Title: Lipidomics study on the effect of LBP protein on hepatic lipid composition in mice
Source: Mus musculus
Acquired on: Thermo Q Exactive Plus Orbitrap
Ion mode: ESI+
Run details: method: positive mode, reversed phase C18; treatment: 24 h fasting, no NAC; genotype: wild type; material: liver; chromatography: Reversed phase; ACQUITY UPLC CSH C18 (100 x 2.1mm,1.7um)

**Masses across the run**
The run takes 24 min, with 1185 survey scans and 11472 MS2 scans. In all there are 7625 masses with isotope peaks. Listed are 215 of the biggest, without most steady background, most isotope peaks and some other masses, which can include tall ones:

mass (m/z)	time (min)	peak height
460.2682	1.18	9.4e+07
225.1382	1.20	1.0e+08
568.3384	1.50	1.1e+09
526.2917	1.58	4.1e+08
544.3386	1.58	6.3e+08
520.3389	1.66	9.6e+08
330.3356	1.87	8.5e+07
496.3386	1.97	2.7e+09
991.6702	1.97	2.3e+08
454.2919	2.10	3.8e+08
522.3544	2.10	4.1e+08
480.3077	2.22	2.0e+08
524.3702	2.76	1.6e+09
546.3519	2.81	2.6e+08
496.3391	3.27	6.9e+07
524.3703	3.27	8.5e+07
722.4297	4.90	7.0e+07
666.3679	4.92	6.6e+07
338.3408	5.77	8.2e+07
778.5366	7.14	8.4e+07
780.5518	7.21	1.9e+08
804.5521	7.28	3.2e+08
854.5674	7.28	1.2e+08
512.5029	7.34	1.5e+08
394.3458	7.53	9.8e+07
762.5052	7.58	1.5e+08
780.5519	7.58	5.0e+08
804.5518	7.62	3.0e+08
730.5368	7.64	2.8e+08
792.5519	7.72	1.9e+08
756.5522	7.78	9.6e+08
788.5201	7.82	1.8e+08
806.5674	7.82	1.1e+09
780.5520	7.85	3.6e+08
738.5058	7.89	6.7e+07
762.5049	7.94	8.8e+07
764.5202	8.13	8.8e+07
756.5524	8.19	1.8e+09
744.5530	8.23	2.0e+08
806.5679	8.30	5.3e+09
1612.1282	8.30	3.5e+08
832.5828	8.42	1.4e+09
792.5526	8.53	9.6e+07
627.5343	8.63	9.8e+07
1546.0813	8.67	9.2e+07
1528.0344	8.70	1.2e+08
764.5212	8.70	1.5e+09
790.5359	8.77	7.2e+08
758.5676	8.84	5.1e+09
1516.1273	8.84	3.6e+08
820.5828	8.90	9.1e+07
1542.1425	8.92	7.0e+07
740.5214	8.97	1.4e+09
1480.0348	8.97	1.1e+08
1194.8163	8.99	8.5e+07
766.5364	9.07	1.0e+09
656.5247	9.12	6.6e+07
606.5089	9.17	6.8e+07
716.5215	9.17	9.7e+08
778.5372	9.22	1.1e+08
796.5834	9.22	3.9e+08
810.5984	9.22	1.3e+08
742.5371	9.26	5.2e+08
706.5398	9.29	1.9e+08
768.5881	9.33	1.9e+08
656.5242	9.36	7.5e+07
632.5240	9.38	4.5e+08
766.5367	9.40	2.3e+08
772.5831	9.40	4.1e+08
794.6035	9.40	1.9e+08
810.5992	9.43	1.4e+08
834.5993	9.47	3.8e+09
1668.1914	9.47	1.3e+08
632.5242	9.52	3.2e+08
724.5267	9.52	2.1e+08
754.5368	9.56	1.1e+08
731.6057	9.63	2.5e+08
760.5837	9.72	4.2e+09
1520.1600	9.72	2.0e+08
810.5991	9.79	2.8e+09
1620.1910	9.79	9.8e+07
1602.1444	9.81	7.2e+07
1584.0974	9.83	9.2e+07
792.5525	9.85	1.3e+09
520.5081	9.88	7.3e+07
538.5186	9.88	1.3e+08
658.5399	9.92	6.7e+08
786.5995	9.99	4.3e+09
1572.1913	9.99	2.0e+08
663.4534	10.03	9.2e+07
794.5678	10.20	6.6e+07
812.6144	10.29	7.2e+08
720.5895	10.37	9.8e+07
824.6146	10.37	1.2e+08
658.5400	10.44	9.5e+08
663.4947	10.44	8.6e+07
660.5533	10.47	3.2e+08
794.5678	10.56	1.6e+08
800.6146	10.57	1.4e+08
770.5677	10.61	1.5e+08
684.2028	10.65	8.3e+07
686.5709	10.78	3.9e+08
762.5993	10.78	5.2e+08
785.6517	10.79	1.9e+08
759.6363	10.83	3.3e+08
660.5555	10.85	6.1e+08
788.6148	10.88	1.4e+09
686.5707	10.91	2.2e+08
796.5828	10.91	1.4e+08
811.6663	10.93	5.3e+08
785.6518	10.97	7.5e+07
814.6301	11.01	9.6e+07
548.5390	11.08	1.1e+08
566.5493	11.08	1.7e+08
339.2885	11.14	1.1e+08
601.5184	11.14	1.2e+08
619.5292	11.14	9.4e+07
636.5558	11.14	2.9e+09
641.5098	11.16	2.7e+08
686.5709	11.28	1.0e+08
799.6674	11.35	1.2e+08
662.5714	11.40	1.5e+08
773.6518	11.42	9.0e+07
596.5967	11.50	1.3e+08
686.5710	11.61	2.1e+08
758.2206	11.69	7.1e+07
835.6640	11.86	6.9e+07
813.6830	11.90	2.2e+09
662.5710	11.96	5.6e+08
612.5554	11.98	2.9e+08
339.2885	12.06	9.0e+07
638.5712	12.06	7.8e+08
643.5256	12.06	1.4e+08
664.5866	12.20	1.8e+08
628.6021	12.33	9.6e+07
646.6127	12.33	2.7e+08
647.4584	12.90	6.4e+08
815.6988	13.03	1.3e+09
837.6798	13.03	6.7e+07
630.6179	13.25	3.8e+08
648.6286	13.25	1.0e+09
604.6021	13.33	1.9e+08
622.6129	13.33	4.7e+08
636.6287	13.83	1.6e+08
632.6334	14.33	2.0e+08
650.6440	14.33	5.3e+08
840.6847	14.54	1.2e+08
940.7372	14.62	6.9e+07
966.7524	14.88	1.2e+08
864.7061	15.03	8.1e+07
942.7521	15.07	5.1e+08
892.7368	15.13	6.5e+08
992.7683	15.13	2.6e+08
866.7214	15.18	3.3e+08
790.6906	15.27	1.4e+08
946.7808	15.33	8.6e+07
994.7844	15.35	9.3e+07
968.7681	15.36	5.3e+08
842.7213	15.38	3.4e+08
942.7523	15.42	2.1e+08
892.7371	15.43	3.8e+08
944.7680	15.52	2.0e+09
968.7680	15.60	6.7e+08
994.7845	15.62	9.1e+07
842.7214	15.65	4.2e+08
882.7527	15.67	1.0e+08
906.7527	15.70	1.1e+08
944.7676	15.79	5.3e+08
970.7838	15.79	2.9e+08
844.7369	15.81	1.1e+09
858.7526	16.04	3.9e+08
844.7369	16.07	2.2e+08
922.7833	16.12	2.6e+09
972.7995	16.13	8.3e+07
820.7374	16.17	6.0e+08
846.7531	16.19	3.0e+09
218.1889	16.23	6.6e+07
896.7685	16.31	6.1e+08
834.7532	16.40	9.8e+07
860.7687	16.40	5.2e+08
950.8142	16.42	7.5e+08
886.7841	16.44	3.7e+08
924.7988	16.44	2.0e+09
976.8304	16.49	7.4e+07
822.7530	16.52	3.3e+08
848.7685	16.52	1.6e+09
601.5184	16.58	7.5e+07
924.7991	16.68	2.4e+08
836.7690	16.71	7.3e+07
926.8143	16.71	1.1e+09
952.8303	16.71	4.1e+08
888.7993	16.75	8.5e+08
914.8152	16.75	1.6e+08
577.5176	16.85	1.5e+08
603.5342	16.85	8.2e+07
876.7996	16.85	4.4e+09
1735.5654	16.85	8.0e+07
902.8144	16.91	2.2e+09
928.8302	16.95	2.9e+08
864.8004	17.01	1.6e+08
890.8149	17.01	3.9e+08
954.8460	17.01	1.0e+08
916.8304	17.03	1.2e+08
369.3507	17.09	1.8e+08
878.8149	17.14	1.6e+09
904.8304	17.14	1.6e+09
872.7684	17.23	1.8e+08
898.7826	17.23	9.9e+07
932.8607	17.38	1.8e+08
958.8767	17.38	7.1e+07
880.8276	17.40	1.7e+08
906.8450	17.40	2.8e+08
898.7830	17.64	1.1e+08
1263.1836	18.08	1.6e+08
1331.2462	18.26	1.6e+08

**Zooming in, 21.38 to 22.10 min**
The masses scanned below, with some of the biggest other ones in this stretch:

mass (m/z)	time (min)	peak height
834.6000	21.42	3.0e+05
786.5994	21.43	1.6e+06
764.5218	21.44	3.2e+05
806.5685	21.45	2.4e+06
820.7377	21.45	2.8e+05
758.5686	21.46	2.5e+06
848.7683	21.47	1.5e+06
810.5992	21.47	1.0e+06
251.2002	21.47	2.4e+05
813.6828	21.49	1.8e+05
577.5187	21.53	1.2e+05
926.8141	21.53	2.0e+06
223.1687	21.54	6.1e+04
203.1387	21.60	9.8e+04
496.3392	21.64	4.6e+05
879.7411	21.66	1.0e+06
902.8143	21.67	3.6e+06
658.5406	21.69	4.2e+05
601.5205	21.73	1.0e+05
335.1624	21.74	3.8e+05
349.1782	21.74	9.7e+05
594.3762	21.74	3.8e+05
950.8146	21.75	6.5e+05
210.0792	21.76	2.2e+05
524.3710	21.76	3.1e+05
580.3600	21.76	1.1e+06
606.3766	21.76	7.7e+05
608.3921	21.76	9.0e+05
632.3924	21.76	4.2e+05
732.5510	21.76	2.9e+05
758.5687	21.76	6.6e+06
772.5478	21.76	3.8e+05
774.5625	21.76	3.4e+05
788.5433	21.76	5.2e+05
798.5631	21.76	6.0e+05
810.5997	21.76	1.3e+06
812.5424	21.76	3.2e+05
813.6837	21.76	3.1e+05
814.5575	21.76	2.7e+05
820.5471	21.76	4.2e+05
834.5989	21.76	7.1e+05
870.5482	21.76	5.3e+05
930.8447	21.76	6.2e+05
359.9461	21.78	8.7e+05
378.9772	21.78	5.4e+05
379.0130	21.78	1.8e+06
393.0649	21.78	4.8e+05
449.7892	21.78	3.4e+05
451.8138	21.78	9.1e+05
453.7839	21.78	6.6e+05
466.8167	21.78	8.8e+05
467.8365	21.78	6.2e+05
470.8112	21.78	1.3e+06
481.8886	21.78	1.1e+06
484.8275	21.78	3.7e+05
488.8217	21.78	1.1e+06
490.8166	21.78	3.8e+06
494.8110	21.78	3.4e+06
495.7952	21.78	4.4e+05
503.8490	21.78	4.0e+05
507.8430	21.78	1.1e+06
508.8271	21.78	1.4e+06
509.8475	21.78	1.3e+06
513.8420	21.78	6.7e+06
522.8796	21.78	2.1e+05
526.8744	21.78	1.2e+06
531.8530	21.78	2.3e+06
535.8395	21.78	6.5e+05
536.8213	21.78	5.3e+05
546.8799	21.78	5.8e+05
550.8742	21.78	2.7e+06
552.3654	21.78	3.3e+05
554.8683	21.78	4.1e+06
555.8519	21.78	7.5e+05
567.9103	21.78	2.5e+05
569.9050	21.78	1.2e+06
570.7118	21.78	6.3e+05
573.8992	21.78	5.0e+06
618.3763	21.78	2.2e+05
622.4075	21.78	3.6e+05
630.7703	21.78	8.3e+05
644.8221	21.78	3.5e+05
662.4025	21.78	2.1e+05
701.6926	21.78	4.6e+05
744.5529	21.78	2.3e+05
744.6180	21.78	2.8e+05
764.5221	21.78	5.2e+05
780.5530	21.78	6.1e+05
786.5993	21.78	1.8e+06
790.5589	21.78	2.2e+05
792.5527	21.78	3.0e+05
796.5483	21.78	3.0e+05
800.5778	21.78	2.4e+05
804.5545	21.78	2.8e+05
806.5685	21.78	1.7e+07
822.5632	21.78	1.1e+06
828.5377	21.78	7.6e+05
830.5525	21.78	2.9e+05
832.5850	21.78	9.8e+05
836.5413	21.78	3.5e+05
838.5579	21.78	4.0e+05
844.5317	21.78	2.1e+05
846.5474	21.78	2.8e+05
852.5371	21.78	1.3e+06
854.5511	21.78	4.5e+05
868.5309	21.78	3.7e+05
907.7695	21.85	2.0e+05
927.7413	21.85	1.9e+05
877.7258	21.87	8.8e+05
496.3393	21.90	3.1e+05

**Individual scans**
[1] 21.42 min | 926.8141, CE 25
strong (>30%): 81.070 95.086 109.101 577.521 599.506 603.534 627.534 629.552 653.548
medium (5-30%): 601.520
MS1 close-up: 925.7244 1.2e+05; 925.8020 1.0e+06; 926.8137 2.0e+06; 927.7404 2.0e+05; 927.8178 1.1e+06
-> Lipid: TG 56:5 (C59H104O6, [M+NH4]+).

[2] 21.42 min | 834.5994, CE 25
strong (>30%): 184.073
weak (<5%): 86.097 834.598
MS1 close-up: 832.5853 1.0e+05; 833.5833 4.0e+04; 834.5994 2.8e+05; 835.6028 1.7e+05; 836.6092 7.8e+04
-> Likely formula C48H84NO8P ([M+H]+, ion C48H85NO8P+). Estimated probability 1.00. Class: Glycerophospholipids.

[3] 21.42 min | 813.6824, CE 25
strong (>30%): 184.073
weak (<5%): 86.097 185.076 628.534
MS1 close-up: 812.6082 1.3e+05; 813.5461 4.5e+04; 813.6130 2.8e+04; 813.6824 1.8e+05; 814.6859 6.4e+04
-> SM 42:2;O2, C47H93N2O6P, [M+H]+; sphingomyelin by its class-specific fragments.

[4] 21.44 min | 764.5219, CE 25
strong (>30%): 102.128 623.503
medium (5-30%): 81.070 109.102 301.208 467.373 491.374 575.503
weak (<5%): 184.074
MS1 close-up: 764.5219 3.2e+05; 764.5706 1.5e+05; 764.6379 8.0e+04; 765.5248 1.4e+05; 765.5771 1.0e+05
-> Fragments are those of a phosphatidylethanolamine. Mass fits PE 38:6, C43H74NO8P, as [M+H]+.

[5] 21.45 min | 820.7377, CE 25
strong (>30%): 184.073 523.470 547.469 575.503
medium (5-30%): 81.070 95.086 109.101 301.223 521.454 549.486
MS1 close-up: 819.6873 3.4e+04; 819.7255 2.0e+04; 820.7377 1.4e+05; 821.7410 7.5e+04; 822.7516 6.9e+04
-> [M+NH4]+ of TG 48:2, C51H94O6 (rule-based lipid annotation).

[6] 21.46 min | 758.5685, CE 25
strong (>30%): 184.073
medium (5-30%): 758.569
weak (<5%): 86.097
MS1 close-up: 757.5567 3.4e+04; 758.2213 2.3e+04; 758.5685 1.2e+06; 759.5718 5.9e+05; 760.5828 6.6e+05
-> [M+H]+ of PC 34:2, C42H80NO8P. Estimated probability 0.99.

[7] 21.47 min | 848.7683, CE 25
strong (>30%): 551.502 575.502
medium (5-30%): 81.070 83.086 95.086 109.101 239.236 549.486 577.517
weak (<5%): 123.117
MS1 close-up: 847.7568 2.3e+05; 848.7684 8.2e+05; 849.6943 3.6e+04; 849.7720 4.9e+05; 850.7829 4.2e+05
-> [M+NH4]+ of TG 50:2, C53H98O6 (rule-based lipid annotation).

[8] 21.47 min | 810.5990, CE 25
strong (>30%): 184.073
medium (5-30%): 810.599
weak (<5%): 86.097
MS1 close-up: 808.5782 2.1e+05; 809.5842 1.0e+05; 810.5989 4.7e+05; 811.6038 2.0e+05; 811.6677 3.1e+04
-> Likely formula C46H84NO8P ([M+H]+, ion C46H85NO8P+). Estimated probability 1.00. Class: Glycerophospholipids.

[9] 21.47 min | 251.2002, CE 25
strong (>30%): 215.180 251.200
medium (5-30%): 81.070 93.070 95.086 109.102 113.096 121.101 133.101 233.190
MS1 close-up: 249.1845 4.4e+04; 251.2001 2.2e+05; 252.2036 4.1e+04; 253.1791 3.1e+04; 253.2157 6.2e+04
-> The ion is C16H27O2+. Estimated probability 1.00.

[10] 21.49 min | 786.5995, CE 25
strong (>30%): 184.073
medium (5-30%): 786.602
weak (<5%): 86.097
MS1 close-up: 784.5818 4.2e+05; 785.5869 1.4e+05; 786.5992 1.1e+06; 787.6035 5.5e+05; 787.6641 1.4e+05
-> The ion is C44H85NO8P+. Estimated probability 1.00. Class: Glycerophospholipids.

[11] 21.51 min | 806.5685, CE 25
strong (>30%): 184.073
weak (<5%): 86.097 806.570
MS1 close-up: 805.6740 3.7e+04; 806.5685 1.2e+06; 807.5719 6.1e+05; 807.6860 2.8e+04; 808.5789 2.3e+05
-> [M+H]+ of PC 38:6, C46H80NO8P. Estimated probability 0.97.

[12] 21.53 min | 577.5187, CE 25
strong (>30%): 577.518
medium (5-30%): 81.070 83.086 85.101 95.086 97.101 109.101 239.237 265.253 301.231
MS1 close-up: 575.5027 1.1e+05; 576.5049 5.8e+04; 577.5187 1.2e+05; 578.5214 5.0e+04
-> The ion is C37H69O4+. Estimated probability 1.00. Class: Glycerolipids.

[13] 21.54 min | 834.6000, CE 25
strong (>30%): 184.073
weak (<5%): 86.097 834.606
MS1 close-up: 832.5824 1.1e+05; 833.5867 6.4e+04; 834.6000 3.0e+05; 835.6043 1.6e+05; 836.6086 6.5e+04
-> Likely formula C48H84NO8P ([M+H]+, ion C48H85NO8P+). Estimated probability 1.00. Class: Glycerophospholipids.

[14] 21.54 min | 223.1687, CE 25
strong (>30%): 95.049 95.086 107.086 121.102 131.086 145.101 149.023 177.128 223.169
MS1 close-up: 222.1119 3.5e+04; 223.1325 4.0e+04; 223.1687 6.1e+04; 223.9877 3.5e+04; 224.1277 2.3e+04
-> The ion is C14H23O2+. Estimated probability 0.99.

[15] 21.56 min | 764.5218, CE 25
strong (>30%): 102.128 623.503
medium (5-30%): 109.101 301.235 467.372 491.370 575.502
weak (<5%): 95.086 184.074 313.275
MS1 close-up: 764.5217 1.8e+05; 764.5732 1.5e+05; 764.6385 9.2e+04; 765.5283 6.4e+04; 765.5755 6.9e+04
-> Likely formula C43H74NO8P ([M+H]+, ion C43H75NO8P+). Estimated probability 0.93. Class: Glycerophospholipids.

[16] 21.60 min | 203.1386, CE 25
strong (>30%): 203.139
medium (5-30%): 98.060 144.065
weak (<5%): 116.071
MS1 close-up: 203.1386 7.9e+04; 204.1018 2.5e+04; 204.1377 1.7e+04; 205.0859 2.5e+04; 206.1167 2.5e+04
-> The ion is C9H19N2O3+. Estimated probability 0.97.
Chance of each structure for C9H19N2O3 [M]+: 13% C[N+](C)(C)CCCC(=O)NCC(=O)O (in silico) | 3% C[N+](C)(C)CC(=O)NCCCC(=O)O (in silico) | 84% not listed

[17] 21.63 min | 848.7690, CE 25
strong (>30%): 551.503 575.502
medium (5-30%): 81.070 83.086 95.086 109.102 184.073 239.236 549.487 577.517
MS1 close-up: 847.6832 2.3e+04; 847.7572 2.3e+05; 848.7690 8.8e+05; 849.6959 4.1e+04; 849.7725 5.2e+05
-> Level 3: TG 50:2 | C53H98O6 | [M+NH4]+.

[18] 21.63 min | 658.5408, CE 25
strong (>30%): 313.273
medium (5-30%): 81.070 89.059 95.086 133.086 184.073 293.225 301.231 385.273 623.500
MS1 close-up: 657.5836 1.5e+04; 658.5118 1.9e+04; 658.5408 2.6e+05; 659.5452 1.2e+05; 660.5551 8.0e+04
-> diacylglycerol; DG 16:0_22:6; C41H68O5; [M+NH4]+.

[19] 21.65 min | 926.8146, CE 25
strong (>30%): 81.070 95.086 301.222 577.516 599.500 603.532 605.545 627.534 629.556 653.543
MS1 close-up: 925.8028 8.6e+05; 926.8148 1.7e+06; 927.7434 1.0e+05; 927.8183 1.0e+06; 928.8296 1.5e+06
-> Level 3: TG 56:5 | C59H104O6 | [M+NH4]+.

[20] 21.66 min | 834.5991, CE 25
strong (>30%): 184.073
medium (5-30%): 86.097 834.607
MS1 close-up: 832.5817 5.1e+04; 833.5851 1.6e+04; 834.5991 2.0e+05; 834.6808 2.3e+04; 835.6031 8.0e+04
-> phosphatidylcholine; PC 40:6; C48H84NO8P; [M+H]+. Only the total of carbons and double bonds is known.

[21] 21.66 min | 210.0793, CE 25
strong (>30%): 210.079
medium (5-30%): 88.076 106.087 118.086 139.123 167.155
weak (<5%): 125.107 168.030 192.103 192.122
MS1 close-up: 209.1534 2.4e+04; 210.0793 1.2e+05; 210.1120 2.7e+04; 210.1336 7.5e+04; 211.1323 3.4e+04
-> Ion formula probably C7H16NO4S+. This spectrum alone may not be enough to confirm it. Estimated probability 0.82. The spectrum may be mixed.
Chance of each structure: 14% 3-[bis(2-hydroxyethyl)amino]propane-1-sulfonic acid, O=S(=O)(O)CCCN(CCO)CCO as [M+H-H2O]+ | 3% 3[N-Morpholino]propane sulfonic acid, O=S(=O)(O)CCCN1CCOCC1 as [M+H]+ | 83% not listed

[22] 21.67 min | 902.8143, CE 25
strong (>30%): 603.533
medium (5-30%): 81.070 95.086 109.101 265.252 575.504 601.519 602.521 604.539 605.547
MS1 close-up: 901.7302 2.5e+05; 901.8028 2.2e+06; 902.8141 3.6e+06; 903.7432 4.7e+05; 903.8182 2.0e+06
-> Lipid: TG 54:3 (C57H104O6, [M+NH4]+).

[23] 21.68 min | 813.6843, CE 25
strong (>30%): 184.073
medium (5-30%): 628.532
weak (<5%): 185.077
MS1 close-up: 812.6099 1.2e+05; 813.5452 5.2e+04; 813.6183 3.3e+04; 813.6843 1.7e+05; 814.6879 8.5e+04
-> SM 42:2;O2, C47H93N2O6P, [M+H]+; sphingomyelin by its class-specific fragments.

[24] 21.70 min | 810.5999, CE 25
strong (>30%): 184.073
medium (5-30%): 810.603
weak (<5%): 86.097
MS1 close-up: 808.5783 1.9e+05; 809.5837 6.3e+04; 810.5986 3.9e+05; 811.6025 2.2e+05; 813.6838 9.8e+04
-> Likely formula C46H84NO8P ([M+H]+, ion C46H85NO8P+). Estimated probability 1.00. Class: Glycerophospholipids.

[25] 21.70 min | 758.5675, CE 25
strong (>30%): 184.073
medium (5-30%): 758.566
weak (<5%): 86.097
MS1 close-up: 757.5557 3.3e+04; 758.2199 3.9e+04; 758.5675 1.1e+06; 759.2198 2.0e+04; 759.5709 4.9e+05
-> [M+H]+ of PC 34:2, C42H80NO8P. Estimated probability 0.99.

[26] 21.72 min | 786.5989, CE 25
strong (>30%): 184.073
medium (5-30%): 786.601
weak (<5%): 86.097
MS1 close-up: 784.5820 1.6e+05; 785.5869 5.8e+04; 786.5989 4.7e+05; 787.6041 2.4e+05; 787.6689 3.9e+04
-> The ion is C44H85NO8P+. Estimated probability 1.00. Class: Glycerophospholipids.

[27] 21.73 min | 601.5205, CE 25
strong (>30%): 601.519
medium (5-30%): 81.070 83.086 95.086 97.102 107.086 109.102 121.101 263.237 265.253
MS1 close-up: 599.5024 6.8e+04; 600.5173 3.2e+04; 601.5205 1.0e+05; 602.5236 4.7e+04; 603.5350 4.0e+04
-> Likely formula C39H70O5 ([M+H-H2O]+, ion C39H69O4+). Estimated probability 0.91. Class: Glycerolipids.

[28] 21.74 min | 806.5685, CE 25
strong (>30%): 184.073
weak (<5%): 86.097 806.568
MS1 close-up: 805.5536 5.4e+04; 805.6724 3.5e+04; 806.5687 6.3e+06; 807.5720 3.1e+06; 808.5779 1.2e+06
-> [M+H]+ of PC 38:6, C46H80NO8P. Estimated probability 0.97.

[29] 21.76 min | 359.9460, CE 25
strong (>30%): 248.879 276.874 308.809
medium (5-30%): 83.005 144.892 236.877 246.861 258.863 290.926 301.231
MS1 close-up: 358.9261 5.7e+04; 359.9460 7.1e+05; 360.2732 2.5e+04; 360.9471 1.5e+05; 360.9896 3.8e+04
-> Reads as inorganic or metal-containing ion. Estimated probability 0.65.

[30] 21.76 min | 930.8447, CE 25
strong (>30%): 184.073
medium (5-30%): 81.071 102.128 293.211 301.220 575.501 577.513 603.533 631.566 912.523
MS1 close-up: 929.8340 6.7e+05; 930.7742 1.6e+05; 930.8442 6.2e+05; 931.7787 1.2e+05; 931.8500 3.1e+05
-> [M+NH4]+ of TG 56:3, C59H108O6 (rule-based lipid annotation).

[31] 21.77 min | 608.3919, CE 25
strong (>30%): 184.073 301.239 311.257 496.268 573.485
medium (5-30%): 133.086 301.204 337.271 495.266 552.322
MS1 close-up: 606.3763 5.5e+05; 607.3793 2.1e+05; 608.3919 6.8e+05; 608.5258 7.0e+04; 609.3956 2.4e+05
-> Ion formula probably C30H59NO9P+. This spectrum alone may not be enough to confirm it. Estimated probability 0.77.

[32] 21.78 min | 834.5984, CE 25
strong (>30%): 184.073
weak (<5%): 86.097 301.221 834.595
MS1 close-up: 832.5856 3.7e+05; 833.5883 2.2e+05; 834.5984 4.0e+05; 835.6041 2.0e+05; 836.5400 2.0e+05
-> Lipid: PC 40:6 (C48H84NO8P, [M+H]+).

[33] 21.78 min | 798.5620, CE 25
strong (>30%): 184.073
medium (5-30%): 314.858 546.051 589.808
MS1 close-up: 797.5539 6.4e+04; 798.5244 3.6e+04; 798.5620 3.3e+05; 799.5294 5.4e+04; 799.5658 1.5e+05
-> Likely formula C44H80NO9P ([M+H]+, ion C44H81NO9P+). Estimated probability 0.82. Class: Glycerophospholipids.

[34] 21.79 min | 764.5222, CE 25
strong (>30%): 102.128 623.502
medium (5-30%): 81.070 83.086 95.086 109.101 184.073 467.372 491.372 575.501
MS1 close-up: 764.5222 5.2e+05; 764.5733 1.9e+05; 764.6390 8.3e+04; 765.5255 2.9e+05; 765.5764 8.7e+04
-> The ion is C43H75NO8P+. Estimated probability 0.99. Class: Glycerophospholipids.

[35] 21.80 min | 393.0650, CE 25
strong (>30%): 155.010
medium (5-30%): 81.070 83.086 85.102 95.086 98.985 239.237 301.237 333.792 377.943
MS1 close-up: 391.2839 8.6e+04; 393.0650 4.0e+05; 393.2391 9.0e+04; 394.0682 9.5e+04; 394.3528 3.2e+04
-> Fragments with one fitting formula: 95.086 C7H11+, 85.102 C6H13+, 83.086 C6H11+, 81.070 C6H9+. Ranked ion formulas (unconfirmed): C18H19O6P2+, score 0.23.

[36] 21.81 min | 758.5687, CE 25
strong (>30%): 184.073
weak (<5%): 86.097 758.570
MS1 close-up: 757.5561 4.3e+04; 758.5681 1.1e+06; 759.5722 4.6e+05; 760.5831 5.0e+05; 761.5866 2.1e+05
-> [M+H]+ of PC 34:2, C42H80NO8P. Estimated probability 0.99.

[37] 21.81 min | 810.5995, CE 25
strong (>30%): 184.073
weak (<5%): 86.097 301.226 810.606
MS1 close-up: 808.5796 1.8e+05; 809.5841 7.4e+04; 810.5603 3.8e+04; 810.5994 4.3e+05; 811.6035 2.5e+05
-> Likely formula C46H84NO8P ([M+H]+, ion C46H85NO8P+). Estimated probability 1.00. Class: Glycerophospholipids.

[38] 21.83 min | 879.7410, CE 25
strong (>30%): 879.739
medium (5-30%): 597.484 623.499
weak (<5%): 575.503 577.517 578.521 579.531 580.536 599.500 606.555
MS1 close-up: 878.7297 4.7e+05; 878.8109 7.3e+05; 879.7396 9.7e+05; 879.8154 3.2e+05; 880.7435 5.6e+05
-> The ion is C55H100NaO6+. Estimated probability 0.95. Class: Glycerolipids. This scan alone may not settle the call.

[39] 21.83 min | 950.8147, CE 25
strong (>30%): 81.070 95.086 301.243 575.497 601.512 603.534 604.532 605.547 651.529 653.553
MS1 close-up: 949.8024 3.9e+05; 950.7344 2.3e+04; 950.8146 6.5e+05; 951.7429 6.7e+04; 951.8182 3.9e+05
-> The ion is C61H108NO6+.

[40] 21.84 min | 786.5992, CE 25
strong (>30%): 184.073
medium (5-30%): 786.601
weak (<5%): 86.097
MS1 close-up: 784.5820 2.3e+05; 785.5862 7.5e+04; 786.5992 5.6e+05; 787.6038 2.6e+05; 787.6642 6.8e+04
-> The ion is C44H85NO8P+. Estimated probability 1.00. Class: Glycerophospholipids.

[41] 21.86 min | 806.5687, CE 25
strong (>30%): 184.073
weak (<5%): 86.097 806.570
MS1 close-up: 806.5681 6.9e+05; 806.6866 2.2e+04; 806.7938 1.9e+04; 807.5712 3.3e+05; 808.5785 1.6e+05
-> [M+H]+ of PC 38:6, C46H80NO8P. Estimated probability 0.97.

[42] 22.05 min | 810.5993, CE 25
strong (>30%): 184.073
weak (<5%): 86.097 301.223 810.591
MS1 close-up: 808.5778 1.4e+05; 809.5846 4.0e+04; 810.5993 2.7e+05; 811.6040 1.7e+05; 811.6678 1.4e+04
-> Fragments are those of a phosphatidylcholine. Mass fits PC 38:4, C46H84NO8P, as [M+H]+. Sum composition; the individual chains are not resolved.

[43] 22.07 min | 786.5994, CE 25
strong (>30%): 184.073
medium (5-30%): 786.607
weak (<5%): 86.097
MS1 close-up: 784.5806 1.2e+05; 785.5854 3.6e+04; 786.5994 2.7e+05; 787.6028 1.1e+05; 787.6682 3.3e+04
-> Level 3: PC 36:2 | C44H84NO8P | [M+H]+. Sum composition; the individual chains are not resolved.

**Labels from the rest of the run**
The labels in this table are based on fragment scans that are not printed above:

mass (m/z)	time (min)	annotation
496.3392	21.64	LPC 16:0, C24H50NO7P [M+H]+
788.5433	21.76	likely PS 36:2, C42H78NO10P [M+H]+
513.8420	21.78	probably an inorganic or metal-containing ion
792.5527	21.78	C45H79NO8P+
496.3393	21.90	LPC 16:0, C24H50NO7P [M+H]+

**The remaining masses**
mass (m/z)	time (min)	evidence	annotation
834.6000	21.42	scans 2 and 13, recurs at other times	probably C48H84NO8P [M+H]+ (perhaps background, or a peak's tail)
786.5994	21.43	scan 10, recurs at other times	C44H85NO8P+ (perhaps background, or a peak's tail)
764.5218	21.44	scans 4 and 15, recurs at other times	PE 38:6, C43H74NO8P [M+H]+ (perhaps background, or a peak's tail)
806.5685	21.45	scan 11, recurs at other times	PC 38:6, C46H80NO8P [M+H]+ (perhaps background, or a peak's tail)
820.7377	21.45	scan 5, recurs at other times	TG 48:2, C51H94O6 [M+NH4]+ (perhaps background, or a peak's tail)
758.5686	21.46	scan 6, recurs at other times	PC 34:2, C42H80NO8P [M+H]+ (perhaps background, or a peak's tail)
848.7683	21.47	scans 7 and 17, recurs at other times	TG 50:2, C53H98O6 [M+NH4]+ (perhaps background, or a peak's tail)
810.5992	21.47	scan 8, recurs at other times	probably C46H84NO8P [M+H]+ (perhaps background, or a peak's tail)
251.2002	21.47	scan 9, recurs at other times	C16H27O2+ (perhaps background, or a peak's tail)
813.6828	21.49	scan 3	SM 42:2;O2, C47H93N2O6P [M+H]+
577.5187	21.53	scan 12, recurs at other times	C37H69O4+ (perhaps background, or a peak's tail)
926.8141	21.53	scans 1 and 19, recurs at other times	TG 56:5, C59H104O6 [M+NH4]+ (perhaps background, or a peak's tail)
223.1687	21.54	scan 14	C14H23O2+
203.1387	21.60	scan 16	C9H19N2O3+
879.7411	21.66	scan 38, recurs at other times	probably C55H100NaO6+ (perhaps background, or a peak's tail)
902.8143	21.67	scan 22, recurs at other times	TG 54:3, C57H104O6 [M+NH4]+ (perhaps background, or a peak's tail)
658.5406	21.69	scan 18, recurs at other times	DG 16:0_22:6, C41H68O5 [M+NH4]+ (perhaps background, or a peak's tail)
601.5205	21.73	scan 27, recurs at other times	probably C39H70O5 [M+H-H2O]+ (perhaps background, or a peak's tail)
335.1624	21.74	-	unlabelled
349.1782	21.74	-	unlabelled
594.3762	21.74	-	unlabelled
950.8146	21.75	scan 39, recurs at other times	probably C61H108NO6+ (perhaps background, or a peak's tail)
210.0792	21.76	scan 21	tentatively C7H16NO4S+ (the spectrum may be mixed)
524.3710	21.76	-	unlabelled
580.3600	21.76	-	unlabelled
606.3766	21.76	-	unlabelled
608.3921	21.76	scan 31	tentatively C30H59NO9P+
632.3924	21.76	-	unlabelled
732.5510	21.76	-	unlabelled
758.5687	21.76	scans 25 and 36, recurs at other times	PC 34:2, C42H80NO8P [M+H]+ (perhaps background, or a peak's tail)
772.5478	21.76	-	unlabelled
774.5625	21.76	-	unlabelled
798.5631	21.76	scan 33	probably C44H80NO9P [M+H]+
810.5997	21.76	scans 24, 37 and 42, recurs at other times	PC 38:4, C46H84NO8P [M+H]+ (perhaps background, or a peak's tail)
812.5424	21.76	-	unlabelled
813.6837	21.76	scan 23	SM 42:2;O2, C47H93N2O6P [M+H]+
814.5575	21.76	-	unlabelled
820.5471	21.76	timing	probably [M+Na]+ of the molecule that gives 798.5631 (C44H80NO9P)
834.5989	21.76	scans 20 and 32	PC 40:6, C48H84NO8P [M+H]+
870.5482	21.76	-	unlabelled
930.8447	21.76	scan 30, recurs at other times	TG 56:3, C59H108O6 [M+NH4]+ (perhaps background, or a peak's tail)
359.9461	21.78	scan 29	probably an inorganic or metal-containing ion
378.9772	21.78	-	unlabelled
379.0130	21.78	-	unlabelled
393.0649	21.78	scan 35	unlabelled
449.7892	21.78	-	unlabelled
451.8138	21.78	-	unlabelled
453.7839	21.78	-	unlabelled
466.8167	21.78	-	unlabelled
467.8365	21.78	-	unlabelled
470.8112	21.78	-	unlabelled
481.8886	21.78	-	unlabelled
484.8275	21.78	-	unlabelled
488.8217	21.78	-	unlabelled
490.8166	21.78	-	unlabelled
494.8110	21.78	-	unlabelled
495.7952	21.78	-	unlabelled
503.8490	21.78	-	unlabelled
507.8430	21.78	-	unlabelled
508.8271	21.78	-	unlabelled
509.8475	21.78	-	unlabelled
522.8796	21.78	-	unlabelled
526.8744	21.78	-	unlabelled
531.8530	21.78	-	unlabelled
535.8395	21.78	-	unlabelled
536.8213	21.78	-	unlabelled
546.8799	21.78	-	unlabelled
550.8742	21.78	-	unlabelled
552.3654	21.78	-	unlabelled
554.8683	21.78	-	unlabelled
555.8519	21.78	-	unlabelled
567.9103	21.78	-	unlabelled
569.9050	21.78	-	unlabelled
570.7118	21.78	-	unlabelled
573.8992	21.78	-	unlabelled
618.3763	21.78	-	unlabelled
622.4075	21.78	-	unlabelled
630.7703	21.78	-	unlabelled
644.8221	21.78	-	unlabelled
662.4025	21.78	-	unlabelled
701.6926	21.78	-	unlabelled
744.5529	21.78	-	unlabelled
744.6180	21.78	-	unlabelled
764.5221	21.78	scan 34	C43H75NO8P+
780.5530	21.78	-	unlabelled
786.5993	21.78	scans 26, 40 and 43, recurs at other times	PC 36:2, C44H84NO8P [M+H]+ (perhaps background, or a peak's tail)
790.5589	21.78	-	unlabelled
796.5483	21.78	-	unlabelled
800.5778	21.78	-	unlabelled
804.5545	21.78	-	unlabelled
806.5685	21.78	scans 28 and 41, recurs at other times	PC 38:6, C46H80NO8P [M+H]+ (perhaps background, or a peak's tail)
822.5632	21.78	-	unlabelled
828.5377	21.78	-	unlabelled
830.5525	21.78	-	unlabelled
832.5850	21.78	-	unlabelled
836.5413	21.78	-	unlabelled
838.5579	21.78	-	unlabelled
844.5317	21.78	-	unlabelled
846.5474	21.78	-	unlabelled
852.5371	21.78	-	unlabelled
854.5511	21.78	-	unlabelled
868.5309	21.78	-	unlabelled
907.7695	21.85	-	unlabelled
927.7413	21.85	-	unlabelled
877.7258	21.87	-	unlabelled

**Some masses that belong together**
- At 21.76 min, 2 masses probably come from one molecule, C44H80NO9P: 798.5631 [M+H]+ and 820.5471 [M+Na]+.